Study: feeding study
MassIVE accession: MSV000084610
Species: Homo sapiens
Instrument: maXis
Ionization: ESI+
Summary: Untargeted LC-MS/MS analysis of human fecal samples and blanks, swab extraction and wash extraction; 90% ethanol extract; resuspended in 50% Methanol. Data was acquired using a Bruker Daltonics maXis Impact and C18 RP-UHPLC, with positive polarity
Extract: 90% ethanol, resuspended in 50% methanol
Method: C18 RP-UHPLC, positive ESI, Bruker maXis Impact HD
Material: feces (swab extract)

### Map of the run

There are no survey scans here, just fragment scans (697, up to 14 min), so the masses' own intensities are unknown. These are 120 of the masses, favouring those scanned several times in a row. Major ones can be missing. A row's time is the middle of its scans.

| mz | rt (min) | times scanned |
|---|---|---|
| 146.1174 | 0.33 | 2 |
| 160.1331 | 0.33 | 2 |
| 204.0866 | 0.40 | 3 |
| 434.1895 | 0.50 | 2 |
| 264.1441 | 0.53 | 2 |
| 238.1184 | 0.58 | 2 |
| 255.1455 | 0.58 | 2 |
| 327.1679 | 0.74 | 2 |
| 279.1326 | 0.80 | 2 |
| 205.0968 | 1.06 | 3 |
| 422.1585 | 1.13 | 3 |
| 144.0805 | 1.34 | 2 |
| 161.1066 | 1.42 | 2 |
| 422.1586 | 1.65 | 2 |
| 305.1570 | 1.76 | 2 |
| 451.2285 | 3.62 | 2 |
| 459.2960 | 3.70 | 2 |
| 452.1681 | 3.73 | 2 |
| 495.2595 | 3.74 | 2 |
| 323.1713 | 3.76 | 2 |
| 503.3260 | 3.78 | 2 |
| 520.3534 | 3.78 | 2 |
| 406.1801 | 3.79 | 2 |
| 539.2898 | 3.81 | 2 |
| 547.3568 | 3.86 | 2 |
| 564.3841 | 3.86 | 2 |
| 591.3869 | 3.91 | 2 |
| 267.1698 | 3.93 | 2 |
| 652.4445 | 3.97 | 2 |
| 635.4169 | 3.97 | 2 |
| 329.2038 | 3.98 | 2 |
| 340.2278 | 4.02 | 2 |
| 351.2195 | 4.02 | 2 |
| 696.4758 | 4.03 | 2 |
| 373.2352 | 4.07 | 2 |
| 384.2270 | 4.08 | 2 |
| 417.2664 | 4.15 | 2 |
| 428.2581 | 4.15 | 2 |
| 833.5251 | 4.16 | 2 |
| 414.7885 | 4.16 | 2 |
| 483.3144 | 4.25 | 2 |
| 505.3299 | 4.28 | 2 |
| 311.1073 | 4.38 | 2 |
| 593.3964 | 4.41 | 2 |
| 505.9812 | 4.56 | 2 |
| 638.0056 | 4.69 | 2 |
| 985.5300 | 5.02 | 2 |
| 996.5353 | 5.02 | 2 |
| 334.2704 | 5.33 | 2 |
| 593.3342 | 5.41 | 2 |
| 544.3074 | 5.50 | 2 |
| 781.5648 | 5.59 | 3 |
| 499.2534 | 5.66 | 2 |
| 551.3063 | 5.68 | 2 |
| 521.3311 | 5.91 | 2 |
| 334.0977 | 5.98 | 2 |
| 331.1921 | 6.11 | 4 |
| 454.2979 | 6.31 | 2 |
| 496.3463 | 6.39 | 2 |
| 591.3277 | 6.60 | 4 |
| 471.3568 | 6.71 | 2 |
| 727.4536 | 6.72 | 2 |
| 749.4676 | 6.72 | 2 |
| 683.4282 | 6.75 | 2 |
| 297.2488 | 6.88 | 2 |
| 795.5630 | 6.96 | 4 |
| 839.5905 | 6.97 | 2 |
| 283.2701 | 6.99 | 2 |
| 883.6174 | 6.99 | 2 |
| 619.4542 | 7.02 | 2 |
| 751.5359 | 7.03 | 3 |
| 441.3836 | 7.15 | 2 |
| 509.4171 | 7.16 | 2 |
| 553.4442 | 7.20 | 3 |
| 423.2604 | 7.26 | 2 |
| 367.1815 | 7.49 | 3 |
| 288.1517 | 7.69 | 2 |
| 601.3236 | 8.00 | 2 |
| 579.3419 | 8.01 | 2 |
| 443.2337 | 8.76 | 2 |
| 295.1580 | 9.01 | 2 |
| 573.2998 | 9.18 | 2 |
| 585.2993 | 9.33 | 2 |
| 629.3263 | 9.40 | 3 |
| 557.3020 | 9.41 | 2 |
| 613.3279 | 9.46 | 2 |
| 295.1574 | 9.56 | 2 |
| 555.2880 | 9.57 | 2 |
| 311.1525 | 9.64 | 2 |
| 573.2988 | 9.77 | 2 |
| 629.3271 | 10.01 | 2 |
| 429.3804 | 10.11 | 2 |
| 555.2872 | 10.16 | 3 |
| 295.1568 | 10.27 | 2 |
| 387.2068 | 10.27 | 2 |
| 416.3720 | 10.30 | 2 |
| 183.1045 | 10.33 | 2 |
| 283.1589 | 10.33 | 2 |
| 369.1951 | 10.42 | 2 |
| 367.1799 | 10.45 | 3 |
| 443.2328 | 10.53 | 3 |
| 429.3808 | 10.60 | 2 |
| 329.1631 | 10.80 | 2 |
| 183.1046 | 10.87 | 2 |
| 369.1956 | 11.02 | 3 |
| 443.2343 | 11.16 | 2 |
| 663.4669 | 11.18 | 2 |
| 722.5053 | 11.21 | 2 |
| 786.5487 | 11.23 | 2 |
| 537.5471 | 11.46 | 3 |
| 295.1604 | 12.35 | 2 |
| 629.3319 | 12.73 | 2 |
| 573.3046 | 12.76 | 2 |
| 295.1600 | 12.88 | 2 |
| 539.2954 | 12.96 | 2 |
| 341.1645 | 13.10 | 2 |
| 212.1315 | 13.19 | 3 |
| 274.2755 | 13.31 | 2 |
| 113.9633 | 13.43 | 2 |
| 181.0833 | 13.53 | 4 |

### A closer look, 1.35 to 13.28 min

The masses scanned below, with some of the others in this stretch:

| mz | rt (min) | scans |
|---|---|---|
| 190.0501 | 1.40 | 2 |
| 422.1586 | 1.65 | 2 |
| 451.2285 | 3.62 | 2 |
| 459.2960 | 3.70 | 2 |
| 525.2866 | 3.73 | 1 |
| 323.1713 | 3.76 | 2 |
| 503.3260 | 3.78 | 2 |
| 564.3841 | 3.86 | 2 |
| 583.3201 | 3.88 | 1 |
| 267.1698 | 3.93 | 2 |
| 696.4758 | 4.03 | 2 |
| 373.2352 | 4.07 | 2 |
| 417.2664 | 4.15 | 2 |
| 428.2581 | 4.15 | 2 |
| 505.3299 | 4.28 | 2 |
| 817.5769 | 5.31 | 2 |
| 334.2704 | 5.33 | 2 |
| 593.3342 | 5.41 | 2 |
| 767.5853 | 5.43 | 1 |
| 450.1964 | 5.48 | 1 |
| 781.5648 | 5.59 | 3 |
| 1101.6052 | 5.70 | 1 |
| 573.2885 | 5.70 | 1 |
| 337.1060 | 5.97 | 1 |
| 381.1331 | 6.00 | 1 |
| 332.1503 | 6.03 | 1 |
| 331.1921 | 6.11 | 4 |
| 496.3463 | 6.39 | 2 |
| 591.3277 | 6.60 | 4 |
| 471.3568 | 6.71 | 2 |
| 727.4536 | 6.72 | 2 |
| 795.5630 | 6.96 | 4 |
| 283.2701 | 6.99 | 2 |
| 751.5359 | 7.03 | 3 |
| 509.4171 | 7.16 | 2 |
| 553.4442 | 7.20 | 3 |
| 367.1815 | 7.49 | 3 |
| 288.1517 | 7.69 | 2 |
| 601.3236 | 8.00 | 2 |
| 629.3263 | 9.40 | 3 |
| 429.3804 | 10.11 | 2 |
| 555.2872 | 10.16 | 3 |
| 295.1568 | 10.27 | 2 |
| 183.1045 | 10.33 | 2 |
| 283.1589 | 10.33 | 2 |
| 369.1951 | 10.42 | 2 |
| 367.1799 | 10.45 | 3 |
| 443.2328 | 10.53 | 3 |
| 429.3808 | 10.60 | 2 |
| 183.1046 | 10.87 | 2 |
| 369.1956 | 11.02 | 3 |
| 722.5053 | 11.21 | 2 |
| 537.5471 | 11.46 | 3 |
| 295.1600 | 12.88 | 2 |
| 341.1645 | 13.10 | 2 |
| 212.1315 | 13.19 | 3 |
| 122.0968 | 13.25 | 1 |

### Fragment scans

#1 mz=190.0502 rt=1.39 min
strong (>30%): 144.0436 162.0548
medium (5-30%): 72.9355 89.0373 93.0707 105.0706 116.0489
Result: [M+H]+ of C10H7NO3, probably Kynurenic acid, O=C(O)c1cc(=O)c2ccccc2[nH]1. Class: Quinolines and derivatives.
Chance of each structure for C10H7NO3 [M+H]+: Kynurenic acid, O=C(O)c1cc(=O)c2ccccc2[nH]1, p=0.77 | 8-hydroxy-2-quinolinecarboxylic acid, O=C(O)c1ccc2cccc(O)c2n1, p=0.05 | not listed, p=0.18
Fragment ions: 89.0373: C7H5+ | 116.0489: C8H6N+ (C2H2O3 lost) | 144.0436: C9H6NO+ (CH2O2 lost) | 162.0548: C9H8NO2+ (CO lost)

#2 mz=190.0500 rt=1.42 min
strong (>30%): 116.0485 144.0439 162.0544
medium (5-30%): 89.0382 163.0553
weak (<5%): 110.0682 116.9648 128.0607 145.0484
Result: [M+H]+ of C10H7NO3, probably Kynurenic acid, O=C(O)c1cc(=O)c2ccccc2[nH]1. Class: Quinolines and derivatives.
Chance of each structure for C10H7NO3 [M+H]+: Kynurenic acid, O=C(O)c1cc(=O)c2ccccc2[nH]1, p=0.78 | 8-hydroxy-2-quinolinecarboxylic acid, O=C(O)c1ccc2cccc(O)c2n1, p=0.05 | not listed, p=0.17
Fragment ions: 89.0382: C7H5+ | 116.0485: C8H6N+ (C2H2O3 lost) | 144.0439: C9H6NO+ (CH2O2 lost) | 162.0544: C9H8NO2+ (CO lost)

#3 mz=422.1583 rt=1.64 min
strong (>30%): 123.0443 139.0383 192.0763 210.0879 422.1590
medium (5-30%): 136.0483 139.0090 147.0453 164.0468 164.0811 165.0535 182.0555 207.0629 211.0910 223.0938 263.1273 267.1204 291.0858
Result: Likely formula C19H24ClN5O4 ([M+H]+, ion C19H25ClN5O4+).
Chance of each structure for C19H24ClN5O4 [M+H]+: O=c1n(CCCN2CCN(c3ccc(O)c(Cl)c3)CC2)nc2n1C=CC(O)C2O, p=0.49 | not listed, p=0.51
Fragment ions: 147.0453: C9H7O2+ | 164.0811: C8H10N3O+ | 422.1590: C19H25ClN5O4+ precursor

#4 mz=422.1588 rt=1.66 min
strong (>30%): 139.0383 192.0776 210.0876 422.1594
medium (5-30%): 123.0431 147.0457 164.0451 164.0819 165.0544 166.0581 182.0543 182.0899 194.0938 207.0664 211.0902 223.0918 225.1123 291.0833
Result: Likely formula C19H24ClN5O4 ([M+H]+, ion C19H25ClN5O4+).
Chance of each structure for C19H24ClN5O4 [M+H]+: O=c1n(CCCN2CCN(c3ccc(O)c(Cl)c3)CC2)nc2n1C=CC(O)C2O, p=0.49 | not listed, p=0.51
Fragment ions: 182.0543: C7H8N3O3+ | 291.0833: C10H16ClN4O4+ | 422.1594: C19H25ClN5O4+ precursor

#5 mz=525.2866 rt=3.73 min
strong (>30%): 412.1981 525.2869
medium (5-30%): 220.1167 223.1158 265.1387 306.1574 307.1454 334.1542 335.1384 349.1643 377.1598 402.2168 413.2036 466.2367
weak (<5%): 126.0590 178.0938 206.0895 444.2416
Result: Best ion formula, uncertain: C22H46NaO12+. This ion alone may not settle the call.

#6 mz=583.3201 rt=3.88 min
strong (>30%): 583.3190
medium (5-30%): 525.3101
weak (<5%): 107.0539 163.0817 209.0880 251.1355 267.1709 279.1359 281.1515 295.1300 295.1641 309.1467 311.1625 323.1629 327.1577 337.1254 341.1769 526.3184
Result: Best ion formula, uncertain: C32H48NaO8+. This scan alone may not settle the call.

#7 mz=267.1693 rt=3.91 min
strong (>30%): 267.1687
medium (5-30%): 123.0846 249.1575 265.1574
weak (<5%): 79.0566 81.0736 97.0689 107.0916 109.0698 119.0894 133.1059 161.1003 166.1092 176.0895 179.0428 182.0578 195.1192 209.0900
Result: Best ion formula, uncertain: C12H24N2NaO3+. This ion alone may not settle the call.

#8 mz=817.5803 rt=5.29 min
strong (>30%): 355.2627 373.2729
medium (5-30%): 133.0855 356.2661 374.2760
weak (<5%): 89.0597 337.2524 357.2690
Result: Best ion formula, uncertain: C48H81O10+.
Fragment ions: 337.2524: C24H33O+ | 355.2627: C24H35O2+ | 373.2729: C24H37O3+

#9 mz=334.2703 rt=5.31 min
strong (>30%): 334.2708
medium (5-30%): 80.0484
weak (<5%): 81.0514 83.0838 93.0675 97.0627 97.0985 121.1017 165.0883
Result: Likely 16-pyridin-1-ium-1-ylhexadecanoic acid, O=C(O)CCCCCCCCCCCCCCC[n+]1ccccc1 or a close isomer (C21H36NO2, [M]+).
Fragment ions: 80.0484: C5H6N+ | 83.0838: C6H11+ | 121.1017: C9H13+ | 334.2708: C21H36NO2+ precursor

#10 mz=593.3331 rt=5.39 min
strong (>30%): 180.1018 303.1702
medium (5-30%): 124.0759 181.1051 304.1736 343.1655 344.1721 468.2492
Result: [M+H]+ of C33H44N4O6; best candidate, uncertain: Urobilinogen, CCC1=C(C)C(Cc2[nH]c(Cc3[nH]c(CC4NC(=O)C(C)=C4CC)c(C)c3CCC(=O)O)c(CCC(=O)O)c2C)NC1=O. Class: Tetrapyrroles and derivatives.
Chance of each structure for C33H44N4O6 [M+H]+: Urobilinogen, CCC1=C(C)C(Cc2[nH]c(Cc3[nH]c(CC4NC(=O)C(C)=C4CC)c(C)c3CCC(=O)O)c(CCC(=O)O)c2C)NC1=O, p=0.65 | CCC1=C(C)C(Cc2[nH]c(Cc3[nH]c(CC4NC(=O)C(CC)=C4C)c(C)c3CCC(=O)O)c(CCC(=O)O)c2C)NC1=O, p=0.06 | not listed, p=0.29
Fragment ions: 124.0759: C7H10NO+ | 180.1018: C10H14NO2+

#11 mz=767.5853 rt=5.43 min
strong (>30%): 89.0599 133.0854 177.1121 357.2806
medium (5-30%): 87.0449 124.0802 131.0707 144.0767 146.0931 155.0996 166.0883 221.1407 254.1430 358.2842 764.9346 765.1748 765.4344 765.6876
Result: Best ion formula, uncertain: C48H79O7+. This ion alone may not settle the call.
Fragment ions: 87.0449: C4H7O2+ | 131.0707: C6H11O3+ | 357.2806: C24H37O2+

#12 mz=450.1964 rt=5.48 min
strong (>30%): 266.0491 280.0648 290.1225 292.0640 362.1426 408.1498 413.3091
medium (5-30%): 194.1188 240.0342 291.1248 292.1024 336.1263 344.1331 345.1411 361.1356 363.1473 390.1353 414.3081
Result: Best ion formula, uncertain: C23H32NO6S+.
Fragment ions: 240.0342: C10H10NO4S+ | 266.0491: C12H12NO4S+ | 280.0648: C13H14NO4S+ | 290.1225: C16H20NO2S+ | 292.0640: C14H14NO4S+ | 292.1024: C15H18NO3S+ | 344.1331: C19H22NO3S+ | 362.1426: C19H24NO4S+ (C4H8O2 lost) | 390.1353: C20H24NO5S+ (C3H8O lost) | 408.1498: C20H26NO6S+ (C3H6 lost)

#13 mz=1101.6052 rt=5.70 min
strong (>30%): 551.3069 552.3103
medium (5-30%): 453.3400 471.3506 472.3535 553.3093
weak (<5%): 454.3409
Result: Best ion formula, uncertain: C60H93O14S2+. This ion alone may not settle the call. Some main peaks are unassigned, so the spectrum may be mixed.

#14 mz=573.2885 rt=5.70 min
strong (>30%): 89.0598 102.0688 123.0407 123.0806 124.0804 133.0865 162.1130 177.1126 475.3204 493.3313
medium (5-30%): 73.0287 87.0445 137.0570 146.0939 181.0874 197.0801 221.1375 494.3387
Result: Likely formula C30H46O7S ([M+Na]+, ion C30H46NaO7S+). This scan alone may not settle the call.
Fragment ions: 73.0287: C3H5O2+ | 87.0445: C4H7O2+ | 123.0407: C5H8NaO2+ | 137.0570: C6H10NaO2+ | 475.3204: C30H44NaO3+ (H2O4S lost) | 493.3313: C30H46NaO4+ (SO3 lost)

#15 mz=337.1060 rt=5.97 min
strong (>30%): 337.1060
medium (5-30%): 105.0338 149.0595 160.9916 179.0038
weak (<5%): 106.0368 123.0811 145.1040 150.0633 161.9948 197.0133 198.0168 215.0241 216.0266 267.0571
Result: [M+Na]+ of C18H18O5, probably Diethylene glycol dibenzoate, O=C(OCCOCCOC(=O)c1ccccc1)c1ccccc1. Class: Benzene and substituted derivatives.
Chance of each structure for C18H18O5 [M+Na]+: Diethylene glycol dibenzoate, O=C(OCCOCCOC(=O)c1ccccc1)c1ccccc1, p=0.86 | not listed, p=0.14
Fragment ions: 105.0338: C7H5O+ benzoyl | 149.0595: C9H9O2+ (*CCOC(=O)c1ccccc1) | 337.1060: C18H18NaO5+ precursor

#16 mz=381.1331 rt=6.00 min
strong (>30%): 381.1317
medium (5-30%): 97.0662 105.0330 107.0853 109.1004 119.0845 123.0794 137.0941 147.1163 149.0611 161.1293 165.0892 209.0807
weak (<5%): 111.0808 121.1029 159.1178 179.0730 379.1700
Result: Best ion formula, uncertain: C17H21N2O8+. The call may need more than this one scan.
Fragment ions: 97.0662: C6H9O+ | 105.0330: C7H5O+ | 107.0853: C8H11+ | 109.1004: C8H13+ | 111.0808: C7H11O+ | 119.0845: C9H11+ | 137.0941: C9H13O+ | 147.1163: C11H15+ | 149.0611: C9H9O2+ | 159.1178: C12H15+ | 165.0892: C10H13O2+ | 209.0807: C11H13O4+ | 381.1317: C17H21N2O8+ precursor

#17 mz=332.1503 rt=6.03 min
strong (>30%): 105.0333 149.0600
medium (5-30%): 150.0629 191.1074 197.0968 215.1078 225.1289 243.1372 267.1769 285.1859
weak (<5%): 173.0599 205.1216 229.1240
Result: Comes out with scan 15, and the two masses fit one molecule, C18H18O5, as [M+Na]+ there and [M+NH4]+ here. [M+NH4]+ of C18H18O5, probably Diethylene glycol dibenzoate, O=C(OCCOCCOC(=O)c1ccccc1)c1ccccc1. Class: Benzene and substituted derivatives.
Chance of each structure for C18H18O5 [M+NH4]+: Diethylene glycol dibenzoate, O=C(OCCOCCOC(=O)c1ccccc1)c1ccccc1, p=0.85 | not listed, p=0.15
Fragment ions: 105.0333: C7H5O+ benzoyl | 149.0600: C9H9O2+ (*CCOC(=O)c1ccccc1) | 173.0599: C11H9O2+ | 191.1074: C12H15O2+ | 197.0968: C14H13O+ | 215.1078: C14H15O2+ | 225.1289: C16H17O+ | 243.1372: C16H19O2+ (C2H3NO3 lost)

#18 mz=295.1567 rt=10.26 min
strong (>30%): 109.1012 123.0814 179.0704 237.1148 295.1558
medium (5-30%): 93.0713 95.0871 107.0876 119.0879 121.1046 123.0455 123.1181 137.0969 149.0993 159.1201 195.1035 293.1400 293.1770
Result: Best ion formula, uncertain: C16H23O5+. Possibly formed in the source.
Fragment ions: 93.0713: C7H9+ | 95.0871: C7H11+ | 109.1012: C8H13+ | 123.0455: C7H7O2+ | 123.1181: C9H15+ | 137.0969: C9H13O+ | 179.0704: C10H11O3+ | 195.1035: C11H15O3+ | 295.1558: C16H23O5+ precursor

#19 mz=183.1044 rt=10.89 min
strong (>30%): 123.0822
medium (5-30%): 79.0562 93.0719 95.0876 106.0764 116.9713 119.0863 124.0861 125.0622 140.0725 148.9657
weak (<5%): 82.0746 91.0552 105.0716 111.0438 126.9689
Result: Composition C10H15O3+; not identified further. Some main peaks are unassigned, so the spectrum may be mixed.

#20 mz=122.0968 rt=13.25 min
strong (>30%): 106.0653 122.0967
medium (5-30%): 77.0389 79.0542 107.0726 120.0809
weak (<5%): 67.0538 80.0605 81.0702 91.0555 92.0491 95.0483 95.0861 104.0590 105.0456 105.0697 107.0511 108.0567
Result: Likely formula C8H11N ([M+H]+, ion C8H12N+).
Chance of each structure for C8H11N [M+H]+: 2,4,6-Trimethylpyridine, Cc1cc(C)nc(C)c1, p=0.21 | 3,5-Xylidine, Cc1cc(C)cc(N)c1, p=0.04 | 2,3-Xylidine, Cc1cccc(N)c1C, p=0.03 | 2,4-Dimethylaniline, Cc1ccc(N)c(C)c1, p=0.03 | not listed, p=0.69
Fragment ions: 67.0538: C5H7+ (C3H5N lost) | 77.0389: C6H5+ (C2H7N lost) | 79.0542: C6H7+ (C2H5N lost) | 81.0702: C6H9+ (C2H3N lost) | 91.0555: C7H7+ (CH5N lost) | 92.0491: C6H6N+ (C2H6 lost) | 95.0861: C7H11+ (HCN lost) | 105.0697: C8H9+ (NH3 lost) | 106.0653: C7H8N+ (CH4 lost) | 122.0967: C8H12N+ precursor

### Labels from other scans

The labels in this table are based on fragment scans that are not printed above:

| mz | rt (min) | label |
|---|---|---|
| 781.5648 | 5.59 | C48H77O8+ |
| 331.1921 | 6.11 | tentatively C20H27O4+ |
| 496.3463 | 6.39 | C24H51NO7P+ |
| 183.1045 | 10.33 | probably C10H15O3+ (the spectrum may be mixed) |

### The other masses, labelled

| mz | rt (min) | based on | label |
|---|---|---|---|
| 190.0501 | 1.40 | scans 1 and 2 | likely Kynurenic acid, C10H7NO3 [M+H]+ |
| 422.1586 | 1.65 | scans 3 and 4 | probably C19H24ClN5O4 [M+H]+ |
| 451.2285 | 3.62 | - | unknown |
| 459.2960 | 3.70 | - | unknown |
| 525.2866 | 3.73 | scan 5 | tentatively C22H46NaO12+ |
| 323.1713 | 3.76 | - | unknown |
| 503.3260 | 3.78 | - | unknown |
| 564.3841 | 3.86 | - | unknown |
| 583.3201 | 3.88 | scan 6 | tentatively C32H48NaO8+ |
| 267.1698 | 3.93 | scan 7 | tentatively C12H24N2NaO3+ |
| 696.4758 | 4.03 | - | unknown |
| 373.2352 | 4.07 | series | probably a PEG-type polymer or detergent, in a series 44.026 Da apart in neutral mass |
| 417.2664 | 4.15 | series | probably a PEG-type polymer or detergent, in a series 44.026 Da apart in neutral mass |
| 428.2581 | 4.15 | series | probably a PEG-type polymer or detergent, in a series 44.026 Da apart in neutral mass |
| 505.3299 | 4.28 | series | probably a PEG-type polymer or detergent, in a series 44.026 Da apart in neutral mass |
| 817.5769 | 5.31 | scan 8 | tentatively C48H81O10+ |
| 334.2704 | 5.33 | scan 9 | likely 16-pyridin-1-ium-1-ylhexadecanoic acid or an isomer, C21H36NO2 [M]+ |
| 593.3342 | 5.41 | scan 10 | tentatively Urobilinogen, C33H44N4O6 [M+H]+ |
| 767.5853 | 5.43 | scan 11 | tentatively C48H79O7+ |
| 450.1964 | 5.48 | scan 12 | tentatively C23H32NO6S+ |
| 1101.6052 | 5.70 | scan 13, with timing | probably [2M+H]+ of the molecule that gives 573.2885 (C30H46O7S) |
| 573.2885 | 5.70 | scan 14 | probably C30H46O7S [M+Na]+ |
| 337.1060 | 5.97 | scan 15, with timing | probably [M+Na]+ of the molecule that gives 332.1503 (likely Diethylene glycol dibenzoate), usually a lab contaminant |
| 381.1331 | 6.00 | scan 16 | tentatively C17H21N2O8+ |
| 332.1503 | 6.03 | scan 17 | likely Diethylene glycol dibenzoate, C18H18O5 [M+NH4]+, usually a lab contaminant |
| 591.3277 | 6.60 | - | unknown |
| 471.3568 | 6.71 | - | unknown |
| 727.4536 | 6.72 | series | probably a PEG-type polymer or detergent, in a series 44.026 Da apart in neutral mass |
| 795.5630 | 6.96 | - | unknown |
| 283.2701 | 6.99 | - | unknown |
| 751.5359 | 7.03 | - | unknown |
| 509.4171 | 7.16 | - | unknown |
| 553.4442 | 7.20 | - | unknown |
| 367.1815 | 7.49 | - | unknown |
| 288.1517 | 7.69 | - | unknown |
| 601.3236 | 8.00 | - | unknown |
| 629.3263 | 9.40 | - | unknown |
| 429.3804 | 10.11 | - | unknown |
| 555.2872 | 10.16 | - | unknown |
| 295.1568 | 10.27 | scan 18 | tentatively C16H23O5+ |
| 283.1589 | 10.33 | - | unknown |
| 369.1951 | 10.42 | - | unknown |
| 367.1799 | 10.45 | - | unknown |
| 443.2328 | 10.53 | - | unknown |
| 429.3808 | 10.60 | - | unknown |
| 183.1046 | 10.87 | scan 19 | probably C10H15O3+ (the spectrum may be mixed) |
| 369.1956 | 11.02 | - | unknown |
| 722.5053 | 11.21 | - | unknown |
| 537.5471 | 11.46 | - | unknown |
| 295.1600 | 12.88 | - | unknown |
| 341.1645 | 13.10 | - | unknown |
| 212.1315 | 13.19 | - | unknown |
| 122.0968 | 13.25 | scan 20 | probably C8H11N [M+H]+ |

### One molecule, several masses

- At 5.70 min, 2 masses probably come from one molecule, C30H46O7S: 573.2885 [M+Na]+ and 1101.6052 [2M+H]+.
- At 6.03 min, 2 masses probably come from one molecule, likely Diethylene glycol dibenzoate (C18H18O5), usually a lab contaminant: 332.1503 [M+NH4]+ and 337.1060 [M+Na]+.